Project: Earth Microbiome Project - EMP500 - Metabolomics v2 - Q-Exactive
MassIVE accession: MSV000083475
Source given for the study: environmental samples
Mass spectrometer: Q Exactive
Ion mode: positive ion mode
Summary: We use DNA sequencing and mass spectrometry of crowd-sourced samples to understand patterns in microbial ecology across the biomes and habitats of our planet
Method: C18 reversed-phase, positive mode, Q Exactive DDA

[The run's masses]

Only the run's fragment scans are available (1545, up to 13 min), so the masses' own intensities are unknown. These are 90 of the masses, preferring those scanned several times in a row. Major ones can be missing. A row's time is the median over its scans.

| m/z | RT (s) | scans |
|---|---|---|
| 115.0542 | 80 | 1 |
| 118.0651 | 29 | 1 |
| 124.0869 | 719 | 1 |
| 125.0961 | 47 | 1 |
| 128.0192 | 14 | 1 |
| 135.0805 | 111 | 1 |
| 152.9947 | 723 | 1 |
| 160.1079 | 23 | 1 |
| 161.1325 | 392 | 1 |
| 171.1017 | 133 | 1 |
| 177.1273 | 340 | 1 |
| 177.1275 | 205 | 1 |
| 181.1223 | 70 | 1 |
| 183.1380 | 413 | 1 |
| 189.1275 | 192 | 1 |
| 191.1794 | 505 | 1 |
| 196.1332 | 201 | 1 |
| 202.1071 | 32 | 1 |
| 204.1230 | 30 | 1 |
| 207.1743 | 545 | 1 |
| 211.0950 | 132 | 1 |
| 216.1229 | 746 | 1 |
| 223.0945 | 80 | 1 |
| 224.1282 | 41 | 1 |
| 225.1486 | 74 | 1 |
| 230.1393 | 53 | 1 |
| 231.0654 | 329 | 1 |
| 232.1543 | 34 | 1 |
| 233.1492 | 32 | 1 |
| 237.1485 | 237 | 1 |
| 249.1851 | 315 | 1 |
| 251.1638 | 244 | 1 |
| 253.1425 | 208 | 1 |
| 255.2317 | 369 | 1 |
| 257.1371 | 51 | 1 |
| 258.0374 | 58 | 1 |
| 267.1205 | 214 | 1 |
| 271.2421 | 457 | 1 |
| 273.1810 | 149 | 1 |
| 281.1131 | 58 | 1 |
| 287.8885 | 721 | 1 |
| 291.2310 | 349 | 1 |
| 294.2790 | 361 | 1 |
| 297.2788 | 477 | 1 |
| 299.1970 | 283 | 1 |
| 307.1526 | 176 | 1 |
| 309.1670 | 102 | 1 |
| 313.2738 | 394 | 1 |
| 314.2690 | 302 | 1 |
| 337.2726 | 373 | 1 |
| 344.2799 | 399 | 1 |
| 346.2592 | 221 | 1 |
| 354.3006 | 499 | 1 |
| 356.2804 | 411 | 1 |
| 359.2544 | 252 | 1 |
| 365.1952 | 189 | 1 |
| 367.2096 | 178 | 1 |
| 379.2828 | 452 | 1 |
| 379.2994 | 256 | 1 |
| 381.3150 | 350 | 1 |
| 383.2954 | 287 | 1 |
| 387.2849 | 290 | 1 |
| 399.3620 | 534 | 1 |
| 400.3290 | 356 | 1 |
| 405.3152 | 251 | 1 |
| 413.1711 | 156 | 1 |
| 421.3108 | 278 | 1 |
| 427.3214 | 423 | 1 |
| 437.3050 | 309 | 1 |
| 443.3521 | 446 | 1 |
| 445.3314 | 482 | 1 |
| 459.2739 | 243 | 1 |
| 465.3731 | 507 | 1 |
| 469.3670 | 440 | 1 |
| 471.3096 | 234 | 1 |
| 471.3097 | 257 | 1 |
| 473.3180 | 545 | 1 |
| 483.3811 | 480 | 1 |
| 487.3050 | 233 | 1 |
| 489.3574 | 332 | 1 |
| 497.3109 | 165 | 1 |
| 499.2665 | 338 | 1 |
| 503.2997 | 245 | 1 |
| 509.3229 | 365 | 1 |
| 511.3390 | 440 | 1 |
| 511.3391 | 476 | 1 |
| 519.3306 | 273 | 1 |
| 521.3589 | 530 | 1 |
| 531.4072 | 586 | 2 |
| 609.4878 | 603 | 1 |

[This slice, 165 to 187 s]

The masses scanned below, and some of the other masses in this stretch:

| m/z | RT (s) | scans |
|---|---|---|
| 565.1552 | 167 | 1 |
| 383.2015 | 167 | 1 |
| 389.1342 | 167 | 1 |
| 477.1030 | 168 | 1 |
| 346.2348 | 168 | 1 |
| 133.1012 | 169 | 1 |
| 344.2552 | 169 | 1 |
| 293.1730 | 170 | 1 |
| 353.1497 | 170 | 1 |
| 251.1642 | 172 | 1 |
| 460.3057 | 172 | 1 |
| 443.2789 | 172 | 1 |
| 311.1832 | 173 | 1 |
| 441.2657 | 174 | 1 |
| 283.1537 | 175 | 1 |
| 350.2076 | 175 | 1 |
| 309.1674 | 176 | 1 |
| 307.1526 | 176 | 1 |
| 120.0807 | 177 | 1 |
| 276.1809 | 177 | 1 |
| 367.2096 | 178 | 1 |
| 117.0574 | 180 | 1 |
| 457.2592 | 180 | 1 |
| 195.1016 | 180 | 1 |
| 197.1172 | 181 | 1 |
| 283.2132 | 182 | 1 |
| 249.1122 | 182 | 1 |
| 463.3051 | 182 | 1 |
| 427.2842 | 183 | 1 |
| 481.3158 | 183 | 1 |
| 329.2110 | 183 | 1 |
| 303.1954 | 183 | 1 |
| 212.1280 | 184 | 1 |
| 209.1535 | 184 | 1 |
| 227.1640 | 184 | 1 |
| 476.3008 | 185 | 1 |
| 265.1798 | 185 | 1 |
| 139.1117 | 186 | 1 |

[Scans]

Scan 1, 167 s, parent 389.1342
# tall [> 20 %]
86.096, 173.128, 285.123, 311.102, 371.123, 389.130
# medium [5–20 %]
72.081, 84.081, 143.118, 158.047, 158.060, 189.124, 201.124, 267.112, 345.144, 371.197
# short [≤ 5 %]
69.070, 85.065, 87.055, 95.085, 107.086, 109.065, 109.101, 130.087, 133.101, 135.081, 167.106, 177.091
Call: Best ion formula, uncertain: C19H21N2O7+. Estimated probability 0.58.
Peaks:
  72.081: C4H10N+
  84.081: C5H10N+
  86.096: C5H12N+
  95.085: C7H11+
  107.086: C8H11+
  109.065: C7H9O+
  130.087: C6H12NO2+
  143.118: C7H15N2O+
  158.060: C10H8NO+
  167.106: C10H15O2+
  267.112: C16H15N2O2+
  285.123: C16H17N2O3+
  311.102: C17H15N2O4+
  345.144: C18H21N2O5+
  371.123: C19H19N2O6+
  389.130: precursor

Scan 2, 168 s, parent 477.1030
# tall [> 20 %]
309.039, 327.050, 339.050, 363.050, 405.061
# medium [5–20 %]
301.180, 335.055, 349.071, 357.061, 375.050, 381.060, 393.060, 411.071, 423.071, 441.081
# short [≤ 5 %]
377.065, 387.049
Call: Ion formula C22H21O12+; adduct and structure open. Estimated probability 0.98.
Peaks:
  309.039: C17H9O6+
  327.050: C17H11O7+
  335.055: C19H11O6+
  339.050: C18H11O7+
  349.071: C20H13O6+
  357.061: C18H13O8+
  363.050: C20H11O7+
  375.050: C21H11O7+
  377.065: C21H13O7+
  381.060: C20H13O8+
  393.060: C21H13O8+
  405.061: C22H13O8+
  411.071: C21H15O9+
  423.071: C22H15O9+
  441.081: C22H17O10+

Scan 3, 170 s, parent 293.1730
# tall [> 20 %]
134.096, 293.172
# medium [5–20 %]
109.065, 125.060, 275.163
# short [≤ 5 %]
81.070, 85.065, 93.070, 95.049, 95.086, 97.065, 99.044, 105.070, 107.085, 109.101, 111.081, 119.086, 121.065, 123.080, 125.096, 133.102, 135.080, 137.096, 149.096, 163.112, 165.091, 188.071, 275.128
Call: Neutral losses: H2O to 275.163. By mass alone: 165.091 C10H13O2+, 163.112 C11H15O+, 149.096 C10H13O+, 137.096 C9H13O+, 135.080 C9H11O+, 134.096 C9H12N+, 125.096 C8H13O+, 125.060 C7H9O2+, 123.080 C8H11O+, 121.065 C8H9O+, 119.086 C9H11+, 111.081 C7H11O+, 109.101 C8H13+, 109.065 C7H9O+, 107.085 C8H11+, 105.070 C8H9+, 99.044 C5H7O2+, 97.065 C6H9O+, 95.086 C7H11+, 95.049 C6H7O+, 93.070 C7H9+, 85.065 C5H9O+, 81.070 C6H9+.

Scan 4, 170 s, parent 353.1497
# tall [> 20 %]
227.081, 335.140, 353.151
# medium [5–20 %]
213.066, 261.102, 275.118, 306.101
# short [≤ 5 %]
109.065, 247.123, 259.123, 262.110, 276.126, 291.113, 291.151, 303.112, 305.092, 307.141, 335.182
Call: Ion C20H21N2O4+, likely [M+H]+ of C20H20N2O4; structure open. Estimated probability 0.76.
Peaks:
  213.066: C12H9N2O2+
  227.081: C13H11N2O2+
  247.123: C17H15N2+
  261.102: C17H13N2O+
  275.118: C18H15N2O+
  335.140: C20H19N2O3+
  353.151: precursor

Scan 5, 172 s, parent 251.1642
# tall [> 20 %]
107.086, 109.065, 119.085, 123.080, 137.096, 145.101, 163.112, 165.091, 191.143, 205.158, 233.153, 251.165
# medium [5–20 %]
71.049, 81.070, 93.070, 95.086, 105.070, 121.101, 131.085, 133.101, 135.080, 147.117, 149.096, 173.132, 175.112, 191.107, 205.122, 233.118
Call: Ion formula C15H23O3+; adduct and structure open. Estimated probability 1.00.
Peaks:
  71.049: C4H7O+
  81.070: C6H9+
  93.070: C7H9+
  95.086: C7H11+
  105.070: C8H9+
  107.086: C8H11+
  109.065: C7H9O+
  119.085: C9H11+
  123.080: C8H11O+
  135.080: C9H11O+
  137.096: C9H13O+
  149.096: C10H13O+
  163.112: C11H15O+
  165.091: C10H13O2+
  175.112: C12H15O+
  191.107: C12H15O2+
  191.143: C13H19O+
  205.122: C13H17O2+
  205.158: C14H21O+
  233.153: C15H21O2+
  251.165: precursor

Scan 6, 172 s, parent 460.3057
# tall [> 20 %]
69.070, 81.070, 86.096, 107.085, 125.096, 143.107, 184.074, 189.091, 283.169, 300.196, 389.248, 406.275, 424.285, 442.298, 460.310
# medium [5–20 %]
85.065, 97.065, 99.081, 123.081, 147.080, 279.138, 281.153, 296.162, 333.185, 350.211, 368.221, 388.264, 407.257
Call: Ion formula C27H42NO5+; adduct and structure open. Estimated probability 0.97. Class: Steroids and steroid derivatives.
Peaks:
  69.070: C5H9+
  81.070: C6H9+
  85.065: C5H9O+
  86.096: C5H12N+
  97.065: C6H9O+
  99.081: C6H11O+
  107.085: C8H11+
  123.081: C8H11O+
  125.096: C8H13O+
  143.107: C8H15O2+
  147.080: C10H11O+
  189.091: C12H13O2+
  283.169: C19H23O2+
  300.196: C19H26NO2+
  388.264: C27H34NO+
  389.248: C27H33O2+
  406.275: C27H36NO2+
  407.257: C27H35O3+
  424.285: C27H38NO3+
  460.310: precursor

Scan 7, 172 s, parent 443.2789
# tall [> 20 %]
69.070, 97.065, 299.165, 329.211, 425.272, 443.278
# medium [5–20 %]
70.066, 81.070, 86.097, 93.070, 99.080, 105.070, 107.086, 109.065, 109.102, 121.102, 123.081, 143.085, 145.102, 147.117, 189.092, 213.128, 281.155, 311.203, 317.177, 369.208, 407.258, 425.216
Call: Neutral losses: 2 H2O to 407.258. By mass alone: 143.085 C11H11+, 123.081 C8H11O+, 109.102 C8H13+, 109.065 C7H9O+, 107.086 C8H11+, 105.070 C8H9+, 99.080 C6H11O+, 97.065 C6H9O+, 93.070 C7H9+, 86.097 C5H12N+, 81.070 C6H9+, 70.066 C4H8N+, 69.070 C5H9+.

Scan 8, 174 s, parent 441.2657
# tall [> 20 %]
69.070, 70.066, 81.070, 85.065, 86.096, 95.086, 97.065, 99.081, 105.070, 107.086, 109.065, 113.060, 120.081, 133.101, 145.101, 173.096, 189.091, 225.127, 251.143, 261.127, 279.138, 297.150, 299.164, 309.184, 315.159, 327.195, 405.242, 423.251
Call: By mass alone: 173.096 C12H13O+, 120.081 C8H10N+, 113.060 C6H9O2+, 109.065 C7H9O+, 107.086 C8H11+, 105.070 C8H9+, 99.081 C6H11O+, 97.065 C6H9O+, 95.086 C7H11+, 86.096 C5H12N+, 85.065 C5H9O+, 81.070 C6H9+, 70.066 C4H8N+, 69.070 C5H9+.

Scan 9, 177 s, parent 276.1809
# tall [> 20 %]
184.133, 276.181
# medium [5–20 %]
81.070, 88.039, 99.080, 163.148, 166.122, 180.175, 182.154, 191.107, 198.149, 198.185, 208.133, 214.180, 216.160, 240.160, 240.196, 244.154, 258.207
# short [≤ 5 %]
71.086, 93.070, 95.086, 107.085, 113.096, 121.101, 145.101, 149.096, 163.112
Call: Ion C13H26NO5+, likely [M+H]+ of C13H25NO5; structure open. Estimated probability 0.93.
Peaks:
  71.086: C5H11+
  81.070: C6H9+
  88.039: C3H6NO2+
  93.070: C7H9+
  95.086: C7H11+
  99.080: C6H11O+
  107.085: C8H11+
  113.096: C7H13O+
  163.148: C12H19+
  166.122: C10H16NO+
  180.175: C12H22N+
  182.154: C11H20NO+
  184.133: C10H18NO2+
  191.107: C12H15O2+
  198.149: C11H20NO2+
  198.185: C12H24NO+
  208.133: C12H18NO2+
  214.180: C12H24NO2+
  240.160: C13H22NO3+
  244.154: C12H22NO4+
  276.181: precursor

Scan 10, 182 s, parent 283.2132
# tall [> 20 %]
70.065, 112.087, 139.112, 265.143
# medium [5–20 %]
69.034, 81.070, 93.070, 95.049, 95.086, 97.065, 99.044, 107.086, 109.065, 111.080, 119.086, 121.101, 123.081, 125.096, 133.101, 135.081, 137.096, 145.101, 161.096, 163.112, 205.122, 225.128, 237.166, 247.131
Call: By mass alone: 119.086 C9H11+, 112.087 C5H10N3+, 107.086 C8H11+, 95.086 C7H11+, 93.070 C7H9+, 81.070 C6H9+, 70.065 C4H8N+, 69.034 C4H5O+. Formula candidates: C14H27N4O2+ 0.19.

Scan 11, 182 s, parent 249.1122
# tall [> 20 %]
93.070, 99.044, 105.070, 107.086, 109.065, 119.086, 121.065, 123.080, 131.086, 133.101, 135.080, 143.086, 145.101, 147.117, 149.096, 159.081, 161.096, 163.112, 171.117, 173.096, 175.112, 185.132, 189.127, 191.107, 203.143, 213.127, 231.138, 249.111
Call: Ion formula C14H17O4+; adduct and structure open. Another ion of the same compound would help confirm this. Estimated probability 0.98.
Peaks:
  93.070: C7H9+
  99.044: C5H7O2+
  105.070: C8H9+
  107.086: C8H11+
  109.065: C7H9O+
  119.086: C9H11+
  121.065: C8H9O+
  123.080: C8H11O+
  135.080: C9H11O+
  143.086: C11H11+
  149.096: C10H13O+
  159.081: C11H11O+
  161.096: C11H13O+
  163.112: C11H15O+
  171.117: C13H15+
  173.096: C12H13O+
  175.112: C12H15O+
  191.107: C12H15O2+
  249.111: precursor

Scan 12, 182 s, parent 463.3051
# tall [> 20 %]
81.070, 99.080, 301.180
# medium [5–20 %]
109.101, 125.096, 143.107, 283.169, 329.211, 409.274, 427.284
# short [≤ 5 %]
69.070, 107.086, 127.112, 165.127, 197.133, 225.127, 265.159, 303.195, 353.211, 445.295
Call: Level 2: Ecdysterone | C27H44O7 | [M+H-H2O]+ | CC(C)(O)CCC(O)C(C)(O)C1CCC2(O)C3=CC(=O)C4CC(O)C(O)CC4(C)C3CCC12C.
Peaks:
  69.070: C5H9+
  81.070: C6H9+
  99.080: C6H11O+
  107.086: C8H11+
  109.101: C8H13+
  125.096: C8H13O+
  127.112: C8H15O+
  143.107: C8H15O2+
  197.133: C15H17+
  225.127: C16H17O+
  301.180: C19H25O3+
  303.195: C19H27O3+
  329.211: C21H29O3+
  409.274: C27H37O3+
  427.284: C27H39O4+
  445.295: C27H41O5+

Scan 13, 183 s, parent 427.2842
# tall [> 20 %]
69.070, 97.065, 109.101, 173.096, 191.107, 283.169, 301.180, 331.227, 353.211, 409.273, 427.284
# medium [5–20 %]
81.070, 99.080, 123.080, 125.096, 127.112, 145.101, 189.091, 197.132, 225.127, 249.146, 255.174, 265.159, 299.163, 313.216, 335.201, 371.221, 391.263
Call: Ion formula C27H39O4+; adduct and structure open. Estimated probability 0.99. Class: Steroids and steroid derivatives. May be an in-source fragment.
Peaks:
  69.070: C5H9+
  81.070: C6H9+
  97.065: C6H9O+
  99.080: C6H11O+
  109.101: C8H13+
  123.080: C8H11O+
  125.096: C8H13O+
  127.112: C8H15O+
  173.096: C12H13O+
  189.091: C12H13O2+
  191.107: C12H15O2+
  197.132: C15H17+
  225.127: C16H17O+
  255.174: C18H23O+
  265.159: C19H21O+
  283.169: C19H23O2+
  301.180: C19H25O3+
  313.216: C21H29O2+
  331.227: C21H31O3+
  353.211: C23H29O3+
  371.221: C23H31O4+
  391.263: C27H35O2+
  409.273: C27H37O3+
  427.284: precursor

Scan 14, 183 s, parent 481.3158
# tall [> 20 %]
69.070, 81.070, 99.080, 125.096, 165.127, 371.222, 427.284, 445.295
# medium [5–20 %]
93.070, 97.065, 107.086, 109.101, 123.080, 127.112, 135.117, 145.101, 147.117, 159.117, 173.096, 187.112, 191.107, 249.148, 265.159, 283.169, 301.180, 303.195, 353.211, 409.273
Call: Elutes with scan 12, and together they fit one molecule, C27H44O7, as [M+H-H2O]+ there and [M+H]+ here. [M+H]+ of C27H44O7, probably Ecdysterone, CC(C)(O)CCC(O)C(C)(O)C1CCC2(O)C3=CC(=O)C4CC(O)C(O)CC4(C)C3CCC12C. Estimated probability 0.77. Class: Steroids and steroid derivatives.
Peaks:
  69.070: C5H9+
  81.070: C6H9+
  93.070: C7H9+
  97.065: C6H9O+
  99.080: C6H11O+
  107.086: C8H11+
  109.101: C8H13+
  123.080: C8H11O+
  125.096: C8H13O+
  127.112: C8H15O+
  165.127: C11H17O+
  173.096: C12H13O+
  187.112: C13H15O+
  191.107: C12H15O2+
  249.148: C15H21O3+
  303.195: C19H27O3+
  409.273: C27H37O3+
  427.284: C27H39O4+
  445.295: C27H41O5+
Possible structures for C27H44O7 [M+H]+ (probability):
  Ecdysterone, CC(C)(O)CCC(O)C(C)(O)C1CCC2(O)C3=CC(=O)C4CC(O)C(O)CC4(C)C3CCC12C (0.77)
  CC(C)(O)CCC(O)C(C)(O)C1CCC(=O)C23CC(=O)C4CC(O)C(O)CC4(C)C2CCC13C (0.03)
  other (0.20)

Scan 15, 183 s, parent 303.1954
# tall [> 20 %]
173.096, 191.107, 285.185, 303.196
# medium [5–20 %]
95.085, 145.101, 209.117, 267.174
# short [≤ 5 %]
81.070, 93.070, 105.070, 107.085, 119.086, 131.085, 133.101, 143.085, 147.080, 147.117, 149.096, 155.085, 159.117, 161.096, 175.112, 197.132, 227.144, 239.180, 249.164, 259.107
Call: Ion formula C19H27O3+; adduct and structure open. Estimated probability 1.00.
Peaks:
  81.070: C6H9+
  93.070: C7H9+
  95.085: C7H11+
  105.070: C8H9+
  107.085: C8H11+
  119.086: C9H11+
  143.085: C11H11+
  147.080: C10H11O+
  149.096: C10H13O+
  155.085: C12H11+
  161.096: C11H13O+
  173.096: C12H13O+
  175.112: C12H15O+
  191.107: C12H15O2+
  197.132: C15H17+
  209.117: C12H17O3+
  227.144: C16H19O+
  239.180: C18H23+
  249.164: C19H21+
  267.174: C19H23O+
  285.185: C19H25O2+
  303.196: precursor

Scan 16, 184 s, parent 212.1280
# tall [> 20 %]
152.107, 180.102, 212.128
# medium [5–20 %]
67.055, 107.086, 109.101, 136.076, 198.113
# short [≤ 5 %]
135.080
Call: Ion C11H18NO3+, likely [M+H]+ of C11H17NO3; structure open. Estimated probability 0.73.
Peaks:
  67.055: C5H7+
  107.086: C8H11+
  109.101: C8H13+
  135.080: C9H11O+
  136.076: C8H10NO+
  152.107: C9H14NO+
  180.102: C10H14NO2+
  198.113: C10H16NO3+
  212.128: precursor

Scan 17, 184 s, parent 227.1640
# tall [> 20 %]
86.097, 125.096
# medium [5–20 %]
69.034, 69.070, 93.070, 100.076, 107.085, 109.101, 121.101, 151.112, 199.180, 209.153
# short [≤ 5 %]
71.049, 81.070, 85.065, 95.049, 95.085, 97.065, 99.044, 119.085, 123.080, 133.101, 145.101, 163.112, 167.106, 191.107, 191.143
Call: By mass alone: 151.112 C10H15O+, 125.096 C8H13O+, 109.101 C8H13+, 107.085 C8H11+, 93.070 C7H9+, 69.070 C5H9+, 69.034 C4H5O+.

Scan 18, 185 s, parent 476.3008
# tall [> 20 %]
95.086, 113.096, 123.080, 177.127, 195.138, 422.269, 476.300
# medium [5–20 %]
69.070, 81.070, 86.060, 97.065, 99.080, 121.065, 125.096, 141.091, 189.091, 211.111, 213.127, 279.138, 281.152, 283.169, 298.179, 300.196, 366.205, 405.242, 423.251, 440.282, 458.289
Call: Ion formula C27H42NO6+; adduct and structure open. Estimated probability 0.98.
Peaks:
  69.070: C5H9+
  81.070: C6H9+
  86.060: C4H8NO+
  95.086: C7H11+
  97.065: C6H9O+
  99.080: C6H11O+
  113.096: C7H13O+
  121.065: C8H9O+
  123.080: C8H11O+
  125.096: C8H13O+
  141.091: C8H13O2+
  177.127: C12H17O+
  189.091: C12H13O2+
  195.138: C12H19O2+
  211.111: C15H15O+
  213.127: C15H17O+
  283.169: C19H23O2+
  300.196: C19H26NO2+
  366.205: C20H30O6+•
  405.242: C27H33O3+
  422.269: C27H36NO3+
  458.289: C27H40NO5+
  476.300: precursor

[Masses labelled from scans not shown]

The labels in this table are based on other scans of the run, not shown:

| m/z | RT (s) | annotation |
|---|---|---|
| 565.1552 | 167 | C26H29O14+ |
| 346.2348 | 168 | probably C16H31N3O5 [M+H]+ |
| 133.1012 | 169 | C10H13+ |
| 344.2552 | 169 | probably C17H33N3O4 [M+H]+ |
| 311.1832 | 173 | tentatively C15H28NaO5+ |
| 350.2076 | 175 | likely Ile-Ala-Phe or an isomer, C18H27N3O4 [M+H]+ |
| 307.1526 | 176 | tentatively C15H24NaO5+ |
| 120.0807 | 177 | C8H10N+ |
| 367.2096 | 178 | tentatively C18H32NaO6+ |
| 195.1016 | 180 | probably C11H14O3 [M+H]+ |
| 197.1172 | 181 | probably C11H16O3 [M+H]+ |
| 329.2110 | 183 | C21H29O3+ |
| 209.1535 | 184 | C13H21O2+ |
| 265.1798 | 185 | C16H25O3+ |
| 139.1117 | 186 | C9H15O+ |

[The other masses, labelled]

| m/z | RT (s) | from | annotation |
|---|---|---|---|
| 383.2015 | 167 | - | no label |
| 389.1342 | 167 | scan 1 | tentatively C19H21N2O7+ |
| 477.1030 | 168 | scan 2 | C22H21O12+ |
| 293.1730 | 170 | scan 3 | no label |
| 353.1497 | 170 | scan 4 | probably C20H20N2O4 [M+H]+ |
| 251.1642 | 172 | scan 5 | C15H23O3+ |
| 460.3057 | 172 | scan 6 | C27H42NO5+ |
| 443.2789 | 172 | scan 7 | no label |
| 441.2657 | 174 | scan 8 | no label |
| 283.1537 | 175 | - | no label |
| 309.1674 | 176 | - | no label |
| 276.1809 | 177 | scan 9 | probably C13H25NO5 [M+H]+ |
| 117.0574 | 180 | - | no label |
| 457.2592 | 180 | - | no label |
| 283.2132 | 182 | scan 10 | no label |
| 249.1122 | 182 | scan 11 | probably C14H17O4+ |
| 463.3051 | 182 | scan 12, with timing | probably [M+H-H2O]+ of the molecule that gives 481.3158 (likely Ecdysterone) |
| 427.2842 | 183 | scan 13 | C27H39O4+ |
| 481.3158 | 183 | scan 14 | likely Ecdysterone, C27H44O7 [M+H]+ |
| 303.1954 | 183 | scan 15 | C19H27O3+ |
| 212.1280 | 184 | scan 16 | probably C11H17NO3 [M+H]+ |
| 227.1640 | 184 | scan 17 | no label |
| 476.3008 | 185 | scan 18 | C27H42NO6+ |

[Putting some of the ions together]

- At 183 s, 2 masses probably come from one molecule, likely Ecdysterone (C27H44O7): 481.3158 [M+H]+ and 463.3051 [M+H-H2O]+.